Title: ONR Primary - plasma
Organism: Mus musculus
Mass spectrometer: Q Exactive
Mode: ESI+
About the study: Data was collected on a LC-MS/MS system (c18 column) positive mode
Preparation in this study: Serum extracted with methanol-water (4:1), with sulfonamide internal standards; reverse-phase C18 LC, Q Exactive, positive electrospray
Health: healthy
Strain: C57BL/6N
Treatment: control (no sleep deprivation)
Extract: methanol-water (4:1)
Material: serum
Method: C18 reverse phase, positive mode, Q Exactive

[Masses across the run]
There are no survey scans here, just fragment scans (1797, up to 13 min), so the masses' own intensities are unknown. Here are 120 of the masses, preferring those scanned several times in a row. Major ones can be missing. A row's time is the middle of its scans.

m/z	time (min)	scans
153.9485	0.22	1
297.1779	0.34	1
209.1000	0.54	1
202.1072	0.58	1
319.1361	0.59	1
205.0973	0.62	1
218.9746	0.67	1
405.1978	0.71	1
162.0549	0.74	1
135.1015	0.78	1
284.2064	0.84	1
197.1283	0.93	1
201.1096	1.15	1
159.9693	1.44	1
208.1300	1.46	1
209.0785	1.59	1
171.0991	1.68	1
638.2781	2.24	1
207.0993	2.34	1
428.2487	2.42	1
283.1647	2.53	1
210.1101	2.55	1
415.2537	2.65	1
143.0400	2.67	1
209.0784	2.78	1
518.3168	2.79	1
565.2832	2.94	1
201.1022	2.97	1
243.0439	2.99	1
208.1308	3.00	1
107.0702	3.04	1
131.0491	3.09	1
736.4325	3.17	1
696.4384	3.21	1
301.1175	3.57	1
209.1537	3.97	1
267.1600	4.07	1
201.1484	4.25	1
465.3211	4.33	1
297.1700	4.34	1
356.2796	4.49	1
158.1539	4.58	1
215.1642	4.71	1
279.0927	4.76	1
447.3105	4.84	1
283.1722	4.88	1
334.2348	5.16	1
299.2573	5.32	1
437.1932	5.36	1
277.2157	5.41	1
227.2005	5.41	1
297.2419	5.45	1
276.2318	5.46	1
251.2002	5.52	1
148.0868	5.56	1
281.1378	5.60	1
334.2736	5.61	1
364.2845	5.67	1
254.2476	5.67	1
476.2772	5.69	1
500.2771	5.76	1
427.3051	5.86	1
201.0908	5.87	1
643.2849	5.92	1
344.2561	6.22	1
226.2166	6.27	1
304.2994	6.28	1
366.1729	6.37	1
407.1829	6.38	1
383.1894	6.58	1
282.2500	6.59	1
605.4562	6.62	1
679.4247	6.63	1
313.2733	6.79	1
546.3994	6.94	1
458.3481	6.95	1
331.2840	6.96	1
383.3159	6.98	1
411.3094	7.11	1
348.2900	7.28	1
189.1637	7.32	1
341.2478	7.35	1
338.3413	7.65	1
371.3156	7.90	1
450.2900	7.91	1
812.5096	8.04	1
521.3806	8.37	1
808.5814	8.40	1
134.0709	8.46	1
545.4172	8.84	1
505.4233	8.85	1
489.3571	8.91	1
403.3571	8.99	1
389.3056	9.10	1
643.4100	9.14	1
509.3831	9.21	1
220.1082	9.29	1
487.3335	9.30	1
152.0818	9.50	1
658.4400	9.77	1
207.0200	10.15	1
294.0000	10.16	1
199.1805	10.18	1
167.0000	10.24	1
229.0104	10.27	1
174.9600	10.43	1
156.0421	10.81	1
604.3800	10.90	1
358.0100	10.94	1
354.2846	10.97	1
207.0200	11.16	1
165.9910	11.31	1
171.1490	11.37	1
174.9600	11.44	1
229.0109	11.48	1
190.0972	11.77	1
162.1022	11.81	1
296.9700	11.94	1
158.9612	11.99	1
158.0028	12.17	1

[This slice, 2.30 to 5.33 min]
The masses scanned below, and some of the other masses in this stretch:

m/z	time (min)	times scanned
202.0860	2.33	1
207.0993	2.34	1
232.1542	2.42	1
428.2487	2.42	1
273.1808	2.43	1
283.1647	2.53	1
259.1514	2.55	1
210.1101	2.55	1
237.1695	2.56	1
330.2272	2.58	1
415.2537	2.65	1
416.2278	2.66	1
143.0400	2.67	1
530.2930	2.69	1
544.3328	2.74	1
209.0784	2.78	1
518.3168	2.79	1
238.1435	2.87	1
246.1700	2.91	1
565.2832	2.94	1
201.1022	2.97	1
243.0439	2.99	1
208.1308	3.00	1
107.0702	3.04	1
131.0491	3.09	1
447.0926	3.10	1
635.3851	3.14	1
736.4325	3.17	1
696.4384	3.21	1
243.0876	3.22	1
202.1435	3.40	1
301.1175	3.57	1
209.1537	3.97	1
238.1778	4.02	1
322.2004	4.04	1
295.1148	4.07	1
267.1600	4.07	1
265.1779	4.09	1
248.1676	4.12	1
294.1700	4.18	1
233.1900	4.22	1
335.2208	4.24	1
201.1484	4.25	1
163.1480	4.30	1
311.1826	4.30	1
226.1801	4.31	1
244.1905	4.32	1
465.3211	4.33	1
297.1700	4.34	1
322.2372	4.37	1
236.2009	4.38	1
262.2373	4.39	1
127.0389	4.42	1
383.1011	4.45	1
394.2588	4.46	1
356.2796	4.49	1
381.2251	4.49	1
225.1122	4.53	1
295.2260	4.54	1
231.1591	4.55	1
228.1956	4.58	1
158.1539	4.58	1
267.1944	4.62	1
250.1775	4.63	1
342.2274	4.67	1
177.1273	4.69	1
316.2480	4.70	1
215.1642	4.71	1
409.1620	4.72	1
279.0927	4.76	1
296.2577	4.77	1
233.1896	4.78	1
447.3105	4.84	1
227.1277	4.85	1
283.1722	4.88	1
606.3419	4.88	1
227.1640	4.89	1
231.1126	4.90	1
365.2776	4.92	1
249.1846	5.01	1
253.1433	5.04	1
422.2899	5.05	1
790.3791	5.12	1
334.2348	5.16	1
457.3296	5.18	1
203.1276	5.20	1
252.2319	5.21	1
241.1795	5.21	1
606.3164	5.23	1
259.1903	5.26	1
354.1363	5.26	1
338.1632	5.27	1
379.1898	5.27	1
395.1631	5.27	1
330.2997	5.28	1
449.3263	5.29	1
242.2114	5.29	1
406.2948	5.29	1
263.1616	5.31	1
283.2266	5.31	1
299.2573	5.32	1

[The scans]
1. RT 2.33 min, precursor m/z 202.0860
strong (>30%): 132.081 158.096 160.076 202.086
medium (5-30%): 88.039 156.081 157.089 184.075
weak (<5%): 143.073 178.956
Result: The ion is C12H12NO2+. Estimated probability 0.99.
Peak assignments: 88.039 C3H6NO2+; 132.081 C9H10N+; 156.081 C11H10N+; 158.096 C11H12N+; 160.076 C10H10NO+; 184.075 C12H10NO+; 202.086 C12H12NO2+ (precursor)

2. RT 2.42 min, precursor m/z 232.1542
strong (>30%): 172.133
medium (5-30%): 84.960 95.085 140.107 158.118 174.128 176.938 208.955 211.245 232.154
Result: The ion is C11H22NO4+. Estimated probability 0.99.
Peak assignments: 95.085 C7H11+; 140.107 C8H14NO+; 158.118 C8H16NO2+; 172.133 C9H18NO2+; 232.154 C11H22NO4+ (precursor)

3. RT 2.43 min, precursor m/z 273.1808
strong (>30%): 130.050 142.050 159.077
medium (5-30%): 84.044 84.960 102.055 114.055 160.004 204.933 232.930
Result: Likely formula C13H24N2O4 ([M+H]+, ion C13H25N2O4+). Estimated probability 0.86. Likely class: Carboxylic acids and derivatives.
Peak assignments: 84.044 C4H6NO+; 102.055 C4H8NO2+; 114.055 C5H8NO2+; 130.050 C5H8NO3+; 142.050 C6H8NO3+; 159.077 C6H11N2O3+
Candidates for C13H24N2O4 [M+H]+, with the chance of each: CCCCCC(=O)CCNC(CCC(N)=O)C(=O)O (in silico) 0.21; other 0.79

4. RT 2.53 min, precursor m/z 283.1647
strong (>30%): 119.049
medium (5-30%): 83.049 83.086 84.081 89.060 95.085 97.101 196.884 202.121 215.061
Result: Candidate ion formulas, none certain: C14H23N2O4+, score 0.75. If right, neutral C14H22N2O4, [M+H]+. Assuming C14H23N2O4+: assigned product ions: 119.049 C8H7O+, 97.101 C7H13+, 95.085 C7H11+, 84.081 C5H10N+, 83.086 C6H11+, 83.049 C5H7O+.

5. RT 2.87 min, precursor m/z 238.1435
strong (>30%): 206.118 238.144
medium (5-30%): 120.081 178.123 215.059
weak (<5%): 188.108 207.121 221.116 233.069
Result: The ion is C13H20NO3+. Estimated probability 0.99.
Peak assignments: 120.081 C8H10N+; 178.123 C11H16NO+; 206.118 C12H16NO2+; 238.144 C13H20NO3+ (precursor)

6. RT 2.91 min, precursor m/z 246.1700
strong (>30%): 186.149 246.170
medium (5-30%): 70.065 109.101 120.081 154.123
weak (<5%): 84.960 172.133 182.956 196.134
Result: The ion is C12H24NO4+. Estimated probability 1.00. Likely class: Carboxylic acids and derivatives.
Peak assignments: 70.065 C4H8N+; 109.101 C8H13+; 120.081 C8H10N+; 154.123 C9H16NO+; 172.133 C9H18NO2+; 186.149 C10H20NO2+; 246.170 C12H24NO4+ (precursor)

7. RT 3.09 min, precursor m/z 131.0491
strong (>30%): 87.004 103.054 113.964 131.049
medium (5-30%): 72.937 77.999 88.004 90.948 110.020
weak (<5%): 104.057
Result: The ion is C9H7O+. Estimated probability 0.92.
Peak assignments: 103.054 C8H7+; 131.049 C9H7O+ (precursor)
Candidates, with the chance of each: Cinnamic acid, O=C(O)C=Cc1ccccc1 as [M+H-H2O]+ 0.22; Indenone, O=C1C=Cc2ccccc21 as [M+H]+ 0.04; other 0.74

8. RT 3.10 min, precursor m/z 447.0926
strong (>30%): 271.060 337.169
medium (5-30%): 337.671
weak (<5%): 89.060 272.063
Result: Likely formula C21H18O11 ([M+H]+, ion C21H19O11+). Estimated probability 0.70. Likely class: Flavonoids.
Peak assignments: 89.060 C4H9O2+; 271.060 C15H11O5+
Candidates for C21H18O11 [M+H]+, with the chance of each: apigenin-7-O-glucuronide, O=C(O)C1OC(Oc2cc(O)c3c(=O)cc(-c4ccc(O)cc4)oc3c2)C(O)C(O)C1O 0.18; baicalin, O=C(O)C1OC(Oc2cc3oc(-c4ccccc4)cc(=O)c3c(O)c2O)C(O)C(O)C1O 0.05; other 0.77

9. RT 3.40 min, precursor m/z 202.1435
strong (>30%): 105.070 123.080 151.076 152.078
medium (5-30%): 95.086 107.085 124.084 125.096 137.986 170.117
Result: The ion is C10H20NO3+. Estimated probability 0.99.
Peak assignments: 95.086 C7H11+; 105.070 C8H9+; 107.085 C8H11+; 123.080 C8H11O+; 125.096 C8H13O+; 170.117 C9H16NO2+

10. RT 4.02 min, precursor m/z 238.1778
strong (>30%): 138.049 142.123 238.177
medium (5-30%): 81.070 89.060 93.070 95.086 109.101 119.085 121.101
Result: The ion is C12H25NNaO2+. Another ion of the same compound would help confirm this. Estimated probability 0.98.
Peak assignments: 81.070 C6H9+; 93.070 C7H9+; 95.086 C7H11+; 109.101 C8H13+; 119.085 C9H11+; 121.101 C9H13+; 142.123 C8H16NO+; 238.177 C12H25NNaO2+ (precursor)

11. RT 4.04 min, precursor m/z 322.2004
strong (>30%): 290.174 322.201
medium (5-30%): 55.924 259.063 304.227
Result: Likely formula C18H27NO4 ([M+H]+, ion C18H28NO4+). Estimated probability 0.72.
Peak assignments: 290.174 C17H24NO3+; 322.201 C18H28NO4+ (precursor)
Candidates for C18H27NO4 [M+H]+, with the chance of each: CCCC(=C1C(=O)CC(C)(C)C(C(=O)OC)C1=O)N1CCCC1 0.36; other 0.64

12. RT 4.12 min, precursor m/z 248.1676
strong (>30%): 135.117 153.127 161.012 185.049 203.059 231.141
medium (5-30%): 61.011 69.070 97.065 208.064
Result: The ion is C12H26NO2S+. Another ion of the same compound would help confirm this. Estimated probability 0.96.
Peak assignments: 61.011 C2H5S+; 69.070 C5H9+; 97.065 C6H9O+; 135.117 C10H15+; 153.127 C10H17O+; 231.141 C12H23O2S+

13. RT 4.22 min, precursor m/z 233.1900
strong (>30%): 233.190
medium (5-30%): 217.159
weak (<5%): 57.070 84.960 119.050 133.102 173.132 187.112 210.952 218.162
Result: Likely formula C16H24O ([M+H]+, ion C16H25O+). Estimated probability 0.96.
Peak assignments: 57.070 C4H9+; 119.050 C8H7O+; 133.102 C10H13+; 173.132 C13H17+; 217.159 C15H21O+; 233.190 C16H25O+ (precursor)
Candidates for C16H24O [M+H]+, with the chance of each: 1-(3,5-ditert-butylphenyl)ethanone, CC(=O)c1cc(C(C)(C)C)cc(C(C)(C)C)c1 0.16; other 0.84

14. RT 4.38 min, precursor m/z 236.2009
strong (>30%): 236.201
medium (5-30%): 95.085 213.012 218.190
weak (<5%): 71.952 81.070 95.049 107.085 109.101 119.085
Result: The ion is C15H26NO+. Estimated probability 0.99.
Peak assignments: 81.070 C6H9+; 95.049 C6H7O+; 95.085 C7H11+; 107.085 C8H11+; 109.101 C8H13+; 119.085 C9H11+; 218.190 C15H24N+; 236.201 C15H26NO+ (precursor)

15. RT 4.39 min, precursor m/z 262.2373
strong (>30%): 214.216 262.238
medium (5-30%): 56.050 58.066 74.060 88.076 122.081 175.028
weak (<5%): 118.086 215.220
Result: The ion is C14H32NO3+. Estimated probability 0.98.
Peak assignments: 56.050 C3H6N+; 58.066 C3H8N+; 74.060 C3H8NO+; 88.076 C4H10NO+; 118.086 C5H12NO2+; 122.081 C4H12NO3+; 214.216 C13H28NO+; 262.238 C14H32NO3+ (precursor)

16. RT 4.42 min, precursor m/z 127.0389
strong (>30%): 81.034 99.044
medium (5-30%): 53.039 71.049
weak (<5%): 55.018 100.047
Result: The ion is C6H7O3+. Estimated probability 1.00.
Peak assignments: 53.039 C4H5+; 71.049 C4H7O+; 81.034 C5H5O+; 99.044 C5H7O2+

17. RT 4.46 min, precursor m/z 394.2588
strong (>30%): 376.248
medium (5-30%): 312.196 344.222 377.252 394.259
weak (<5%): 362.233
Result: Likely formula C22H35NO5 ([M+H]+, ion C22H36NO5+). Estimated probability 0.99. Likely class: Prenol lipids.
Peak assignments: 312.196 C20H26NO2+; 344.222 C21H30NO3+; 362.233 C21H32NO4+; 376.248 C22H34NO4+; 394.259 C22H36NO5+ (precursor)

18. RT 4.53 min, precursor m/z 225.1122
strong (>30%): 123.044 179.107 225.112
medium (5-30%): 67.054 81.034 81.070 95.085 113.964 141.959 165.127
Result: Likely formula C12H16O4 ([M+H]+, ion C12H17O4+). Estimated probability 0.99.
Peak assignments: 67.054 C5H7+; 81.034 C5H5O+; 81.070 C6H9+; 95.085 C7H11+; 123.044 C7H7O2+; 179.107 C11H15O2+; 225.112 C12H17O4+ (precursor)
Candidates for C12H16O4 [M+H]+, with the chance of each: Olivetolcarboxylic acid, CCCCCc1cc(O)cc(O)c1C(=O)O 0.12; 2-hydroxy-5-butoxyphenylacetic acid, CCCCOc1ccc(O)c(CC(=O)O)c1 0.09; other 0.79

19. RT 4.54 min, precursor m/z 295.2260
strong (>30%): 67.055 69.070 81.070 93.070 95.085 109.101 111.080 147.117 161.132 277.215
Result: The ion is C18H31O3+. Estimated probability 1.00.
Peak assignments: 67.055 C5H7+; 69.070 C5H9+; 81.070 C6H9+; 93.070 C7H9+; 95.085 C7H11+; 109.101 C8H13+; 111.080 C7H11O+; 147.117 C11H15+; 161.132 C12H17+

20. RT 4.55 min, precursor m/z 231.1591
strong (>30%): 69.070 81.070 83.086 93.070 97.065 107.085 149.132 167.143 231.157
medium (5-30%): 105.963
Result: Tentative: Dodecanedioic acid (C12H22O4, [M+H]+), O=C(O)CCCCCCCCCCC(=O)O, or a close isomer. The spectrum does not place double bonds or branches.
Peak assignments: 69.070 C5H9+; 81.070 C6H9+; 83.086 C6H11+; 93.070 C7H9+; 97.065 C6H9O+; 107.085 C8H11+; 149.132 C11H17+; 167.143 C11H19O+; 231.157 C12H23O4+ (precursor)

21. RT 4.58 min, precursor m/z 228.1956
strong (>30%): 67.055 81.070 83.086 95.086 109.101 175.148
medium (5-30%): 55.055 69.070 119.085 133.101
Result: The ion is C13H26NO2+. Estimated probability 1.00. Likely class: Fatty Acyls.
Peak assignments: 55.055 C4H7+; 67.055 C5H7+; 69.070 C5H9+; 81.070 C6H9+; 83.086 C6H11+; 95.086 C7H11+; 109.101 C8H13+; 119.085 C9H11+; 133.101 C10H13+; 175.148 C13H19+

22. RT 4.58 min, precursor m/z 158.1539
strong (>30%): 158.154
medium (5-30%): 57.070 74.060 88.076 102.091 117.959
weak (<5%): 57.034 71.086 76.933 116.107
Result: Likely formula C9H19NO ([M+H]+, ion C9H20NO+). Estimated probability 0.96.
Peak assignments: 57.034 C3H5O+; 57.070 C4H9+; 71.086 C5H11+; 74.060 C3H8NO+; 88.076 C4H10NO+; 102.091 C5H12NO+; 116.107 C6H14NO+; 158.154 C9H20NO+ (precursor)

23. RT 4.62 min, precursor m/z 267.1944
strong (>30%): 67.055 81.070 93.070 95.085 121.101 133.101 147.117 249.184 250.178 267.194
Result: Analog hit: FA 18:2;O3 | [M+H-2H2O]+ | delta -26.0157 | -C2H2. Ion formula C16H27O3+. Treat the relationship as a lead only.
Peak assignments: 67.055 C5H7+; 81.070 C6H9+; 93.070 C7H9+; 95.085 C7H11+; 121.101 C9H13+; 133.101 C10H13+; 147.117 C11H15+; 249.184 C16H25O2+; 267.194 C16H27O3+ (precursor)

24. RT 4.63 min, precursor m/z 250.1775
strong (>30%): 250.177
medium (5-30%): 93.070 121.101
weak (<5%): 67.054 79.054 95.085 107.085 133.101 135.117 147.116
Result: Tentatively 13-aminotridec-8-enoic acid, NCCCCC=CCCCCCCC(=O)O or a related isomer (C13H25NO2, [M+Na]+). Estimated probability 0.62. Likely class: Fatty Acyls. Another ion of the same compound would help confirm this.
Peak assignments: 67.054 C5H7+; 79.054 C6H7+; 93.070 C7H9+; 95.085 C7H11+; 107.085 C8H11+; 121.101 C9H13+; 133.101 C10H13+; 135.117 C10H15+; 147.116 C11H15+; 250.177 C13H25NNaO2+ (precursor)

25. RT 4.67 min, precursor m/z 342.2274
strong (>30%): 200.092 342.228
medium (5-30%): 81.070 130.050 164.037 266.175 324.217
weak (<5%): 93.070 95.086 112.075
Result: Tentative composition C18H32NO5+. Estimated probability 0.88.
Peak assignments: 81.070 C6H9+; 93.070 C7H9+; 95.086 C7H11+; 112.075 C6H10NO+; 130.050 C5H8NO3+; 200.092 C9H14NO4+; 266.175 C15H24NO3+; 324.217 C18H30NO4+; 342.228 C18H32NO5+ (precursor)

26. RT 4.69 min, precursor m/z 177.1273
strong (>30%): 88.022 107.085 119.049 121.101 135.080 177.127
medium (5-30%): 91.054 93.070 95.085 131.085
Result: The ion is C12H17O+. Estimated probability 1.00.
Peak assignments: 91.054 C7H7+; 93.070 C7H9+; 95.085 C7H11+; 107.085 C8H11+; 119.049 C8H7O+; 121.101 C9H13+; 131.085 C10H11+; 135.080 C9H11O+; 177.127 C12H17O+ (precursor)

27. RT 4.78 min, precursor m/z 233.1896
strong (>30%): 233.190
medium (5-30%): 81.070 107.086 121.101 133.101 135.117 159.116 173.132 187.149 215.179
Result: The ion is C16H25O+. Estimated probability 1.00.
Peak assignments: 81.070 C6H9+; 107.086 C8H11+; 121.101 C9H13+; 133.101 C10H13+; 135.117 C10H15+; 173.132 C13H17+; 187.149 C14H19+; 215.179 C16H23+; 233.190 C16H25O+ (precursor)

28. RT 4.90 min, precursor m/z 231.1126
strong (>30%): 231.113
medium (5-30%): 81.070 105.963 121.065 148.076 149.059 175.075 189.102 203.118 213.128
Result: The ion is C13H15N2O2+. Estimated probability 0.94.
Peak assignments: 81.070 C6H9+; 121.065 C8H9O+; 148.076 C9H10NO+; 149.059 C9H9O2+; 175.075 C11H11O2+; 189.102 C11H13N2O+; 203.118 C12H15N2O+; 231.113 C13H15N2O2+ (precursor)

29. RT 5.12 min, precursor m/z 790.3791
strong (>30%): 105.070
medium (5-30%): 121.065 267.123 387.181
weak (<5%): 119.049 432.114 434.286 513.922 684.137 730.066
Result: Likely formula C22H26O6 ([2M+NH4]+, ion C44H56NO12+). Another ion of the same compound would help confirm this. Estimated probability 0.91.
Peak assignments: 105.070 C8H9+; 119.049 C8H7O+; 121.065 C8H9O+; 267.123 C14H19O5+; 387.181 C22H27O6+; 432.114 C17H22NO12+

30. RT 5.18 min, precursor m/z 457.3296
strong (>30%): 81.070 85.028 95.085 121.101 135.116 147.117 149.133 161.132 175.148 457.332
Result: The ion is C29H45O4+. Estimated probability 1.00.
Peak assignments: 81.070 C6H9+; 85.028 C4H5O2+; 95.085 C7H11+; 121.101 C9H13+; 135.116 C10H15+; 147.117 C11H15+; 149.133 C11H17+; 161.132 C12H17+; 175.148 C13H19+; 457.332 C29H45O4+ (precursor)

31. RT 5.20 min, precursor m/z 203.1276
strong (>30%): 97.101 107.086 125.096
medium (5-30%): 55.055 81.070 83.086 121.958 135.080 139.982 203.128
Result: The ion is C10H19O4+. Estimated probability 1.00.
Peak assignments: 55.055 C4H7+; 81.070 C6H9+; 83.086 C6H11+; 97.101 C7H13+; 107.086 C8H11+; 125.096 C8H13O+; 135.080 C9H11O+; 203.128 C10H19O4+ (precursor)

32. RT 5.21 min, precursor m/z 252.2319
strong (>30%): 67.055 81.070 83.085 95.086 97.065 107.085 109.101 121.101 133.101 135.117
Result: Likely formula C16H26O ([M+NH4]+, ion C16H30NO+). Estimated probability 0.86.
Peak assignments: 67.055 C5H7+; 81.070 C6H9+; 83.085 C6H11+; 95.086 C7H11+; 97.065 C6H9O+; 107.085 C8H11+; 109.101 C8H13+; 121.101 C9H13+; 133.101 C10H13+; 135.117 C10H15+
Candidates for C16H26O [M+NH4]+, with the chance of each: cyclohexadec-5-yn-1-one, O=C1CCCC#CCCCCCCCCCC1 0.06; C=C1CCCC(C)(C)C1CCC(C)=CC(C)=O 0.04; other 0.90

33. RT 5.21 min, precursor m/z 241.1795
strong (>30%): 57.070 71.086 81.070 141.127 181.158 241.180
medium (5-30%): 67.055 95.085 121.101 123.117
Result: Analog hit: 8-hydroxy-8-(3-octyloxiran-2-yl)octanoic acid | CCCCCCCCC1OC1C(O)CCCCCCC(=O)O | [M+H-H2O]+ | delta -56.0626 | -C4H8. That gives C14H25O3+. The scaffold is a hypothesis.
Peak assignments: 57.070 C4H9+; 67.055 C5H7+; 71.086 C5H11+; 81.070 C6H9+; 95.085 C7H11+; 121.101 C9H13+; 123.117 C9H15+; 141.127 C9H17O+; 241.180 C14H25O3+ (precursor)

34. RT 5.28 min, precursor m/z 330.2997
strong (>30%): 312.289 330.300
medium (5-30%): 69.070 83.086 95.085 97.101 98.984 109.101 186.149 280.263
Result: Likely formula C19H39NO3 ([M+H]+, ion C19H40NO3+). Estimated probability 0.87.
Peak assignments: 69.070 C5H9+; 83.086 C6H11+; 95.085 C7H11+; 97.101 C7H13+; 109.101 C8H13+; 186.149 C10H20NO2+; 280.263 C18H34NO+; 312.289 C19H38NO2+; 330.300 C19H40NO3+ (precursor)
Candidates for C19H39NO3 [M+H]+, with the chance of each: CCCCCCCCC(N)C(O)CCCCCCCC(=O)OC (in silico) 0.06; methyl 9-amino-10-hydroxyoctadecanoate, CCCCCCCCC(O)C(N)CCCCCCCC(=O)OC 0.06; other 0.88

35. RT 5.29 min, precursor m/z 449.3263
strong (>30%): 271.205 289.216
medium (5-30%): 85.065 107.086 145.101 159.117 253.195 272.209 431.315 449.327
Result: The ion is C27H45O5+. Estimated probability 1.00. Likely class: Steroids and steroid derivatives.
Peak assignments: 85.065 C5H9O+; 107.086 C8H11+; 145.101 C11H13+; 159.117 C12H15+; 271.205 C19H27O+; 289.216 C19H29O2+; 431.315 C27H43O4+; 449.327 C27H45O5+ (precursor)

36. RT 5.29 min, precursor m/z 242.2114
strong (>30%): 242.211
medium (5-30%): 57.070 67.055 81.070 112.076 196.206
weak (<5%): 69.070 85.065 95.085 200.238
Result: The ion is C14H28NO2+. Estimated probability 0.99.
Peak assignments: 57.070 C4H9+; 67.055 C5H7+; 69.070 C5H9+; 81.070 C6H9+; 85.065 C5H9O+; 95.085 C7H11+; 112.076 C6H10NO+; 196.206 C13H26N+; 242.211 C14H28NO2+ (precursor)

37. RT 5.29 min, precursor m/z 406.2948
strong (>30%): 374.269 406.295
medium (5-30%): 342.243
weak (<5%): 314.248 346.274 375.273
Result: Likely formula C24H39NO4 ([M+H]+, ion C24H40NO4+). Estimated probability 0.99. Likely class: Prenol lipids.
Peak assignments: 314.248 C21H32NO+; 342.243 C22H32NO2+; 346.274 C22H36NO2+; 374.269 C23H36NO3+; 406.295 C24H40NO4+ (precursor)
Candidates for C24H39NO4 [M+H]+, with the chance of each: CCN1CC2(C)CCC(OC)C34C5CC6C(OC)CC(OC)(C(CC23)C14)C5C6O 0.14; other 0.86

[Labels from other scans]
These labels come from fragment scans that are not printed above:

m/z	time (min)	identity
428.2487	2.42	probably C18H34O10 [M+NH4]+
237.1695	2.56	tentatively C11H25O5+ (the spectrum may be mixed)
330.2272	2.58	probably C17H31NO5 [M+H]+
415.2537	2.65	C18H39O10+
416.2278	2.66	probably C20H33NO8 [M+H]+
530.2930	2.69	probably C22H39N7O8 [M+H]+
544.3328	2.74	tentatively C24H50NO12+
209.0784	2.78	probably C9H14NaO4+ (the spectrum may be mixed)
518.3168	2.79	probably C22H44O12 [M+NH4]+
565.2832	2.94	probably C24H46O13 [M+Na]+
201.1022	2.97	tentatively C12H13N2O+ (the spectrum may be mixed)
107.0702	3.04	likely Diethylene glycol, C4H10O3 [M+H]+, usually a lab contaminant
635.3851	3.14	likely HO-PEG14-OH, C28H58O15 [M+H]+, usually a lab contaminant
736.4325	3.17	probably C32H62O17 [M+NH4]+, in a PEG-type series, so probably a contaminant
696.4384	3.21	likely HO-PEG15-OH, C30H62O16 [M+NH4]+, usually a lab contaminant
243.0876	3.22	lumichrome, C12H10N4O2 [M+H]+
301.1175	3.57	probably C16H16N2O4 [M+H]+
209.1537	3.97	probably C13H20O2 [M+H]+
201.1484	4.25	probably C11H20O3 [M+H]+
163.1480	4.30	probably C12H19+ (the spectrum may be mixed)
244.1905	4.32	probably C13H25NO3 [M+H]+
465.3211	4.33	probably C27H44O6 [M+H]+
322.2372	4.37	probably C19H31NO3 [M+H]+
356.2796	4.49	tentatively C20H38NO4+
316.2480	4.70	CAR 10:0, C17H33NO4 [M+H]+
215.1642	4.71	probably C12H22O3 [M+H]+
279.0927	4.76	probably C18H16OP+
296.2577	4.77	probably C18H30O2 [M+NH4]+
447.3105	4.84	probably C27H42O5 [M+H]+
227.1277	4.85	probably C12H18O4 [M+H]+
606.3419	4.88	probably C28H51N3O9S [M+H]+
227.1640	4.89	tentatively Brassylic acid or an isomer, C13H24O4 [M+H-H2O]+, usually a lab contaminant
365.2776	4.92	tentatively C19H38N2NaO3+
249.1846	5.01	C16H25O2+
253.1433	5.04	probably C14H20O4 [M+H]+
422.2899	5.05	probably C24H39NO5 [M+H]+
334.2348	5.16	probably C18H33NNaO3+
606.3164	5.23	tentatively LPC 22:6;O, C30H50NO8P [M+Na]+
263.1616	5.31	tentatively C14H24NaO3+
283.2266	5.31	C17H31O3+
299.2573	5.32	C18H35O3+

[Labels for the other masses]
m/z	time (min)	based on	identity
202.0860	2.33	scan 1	C12H12NO2+
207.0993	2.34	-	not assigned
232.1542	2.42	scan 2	C11H22NO4+
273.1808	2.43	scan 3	probably C13H24N2O4 [M+H]+
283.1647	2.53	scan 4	not assigned
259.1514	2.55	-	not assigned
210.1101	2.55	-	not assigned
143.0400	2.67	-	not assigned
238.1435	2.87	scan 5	C13H20NO3+
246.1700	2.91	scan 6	C12H24NO4+
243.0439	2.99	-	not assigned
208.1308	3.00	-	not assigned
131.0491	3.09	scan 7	C9H7O+
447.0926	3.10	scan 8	probably C21H18O11 [M+H]+
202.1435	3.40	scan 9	C10H20NO3+
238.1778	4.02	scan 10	probably C12H25NNaO2+
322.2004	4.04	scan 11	probably C18H27NO4 [M+H]+
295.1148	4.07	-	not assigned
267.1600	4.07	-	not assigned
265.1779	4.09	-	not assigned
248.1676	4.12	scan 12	probably C12H26NO2S+
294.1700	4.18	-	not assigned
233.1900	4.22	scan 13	probably C16H24O [M+H]+
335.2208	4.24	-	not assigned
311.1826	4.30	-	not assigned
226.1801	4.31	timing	probably [M+H-H2O]+ of the molecule that gives 244.1905 (C13H25NO3)
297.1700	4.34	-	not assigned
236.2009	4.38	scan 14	C15H26NO+
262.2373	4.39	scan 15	C14H32NO3+
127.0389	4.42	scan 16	C6H7O3+
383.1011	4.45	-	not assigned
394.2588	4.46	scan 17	probably C22H35NO5 [M+H]+
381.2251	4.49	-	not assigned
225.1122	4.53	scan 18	probably C12H16O4 [M+H]+
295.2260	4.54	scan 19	C18H31O3+
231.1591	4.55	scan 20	tentatively Dodecanedioic acid or an isomer, C12H22O4 [M+H]+
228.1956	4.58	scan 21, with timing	probably [M+H]+ of the molecule that gives 250.1775 (tentatively 13-aminotridec-8-enoic acid or an isomer)
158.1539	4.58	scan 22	probably C9H19NO [M+H]+
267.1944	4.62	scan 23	C16H27O3+
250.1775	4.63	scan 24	tentatively 13-aminotridec-8-enoic acid or an isomer, C13H25NO2 [M+Na]+
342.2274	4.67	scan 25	tentatively C18H32NO5+
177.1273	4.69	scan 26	C12H17O+
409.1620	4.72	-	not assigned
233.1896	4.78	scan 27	C16H25O+
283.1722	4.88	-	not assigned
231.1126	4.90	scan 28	C13H15N2O2+
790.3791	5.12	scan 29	probably C22H26O6 [2M+NH4]+
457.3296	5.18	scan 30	C29H45O4+
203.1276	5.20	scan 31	C10H19O4+
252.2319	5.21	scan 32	probably C16H26O [M+NH4]+
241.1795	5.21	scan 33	C14H25O3+
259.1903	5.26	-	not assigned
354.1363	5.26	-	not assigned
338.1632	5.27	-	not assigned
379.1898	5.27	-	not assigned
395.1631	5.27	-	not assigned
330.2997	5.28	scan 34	probably C19H39NO3 [M+H]+
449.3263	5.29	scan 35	C27H45O5+
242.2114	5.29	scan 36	C14H28NO2+
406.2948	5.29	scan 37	probably C24H39NO4 [M+H]+

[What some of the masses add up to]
- At 4.32 min, 2 masses probably come from one molecule, C13H25NO3: 244.1905 [M+H]+ and 226.1801 [M+H-H2O]+.
- At 4.63 min, 2 masses probably come from one molecule, tentatively 13-aminotridec-8-enoic acid or an isomer (C13H25NO2): 250.1775 [M+Na]+ and 228.1956 [M+H]+.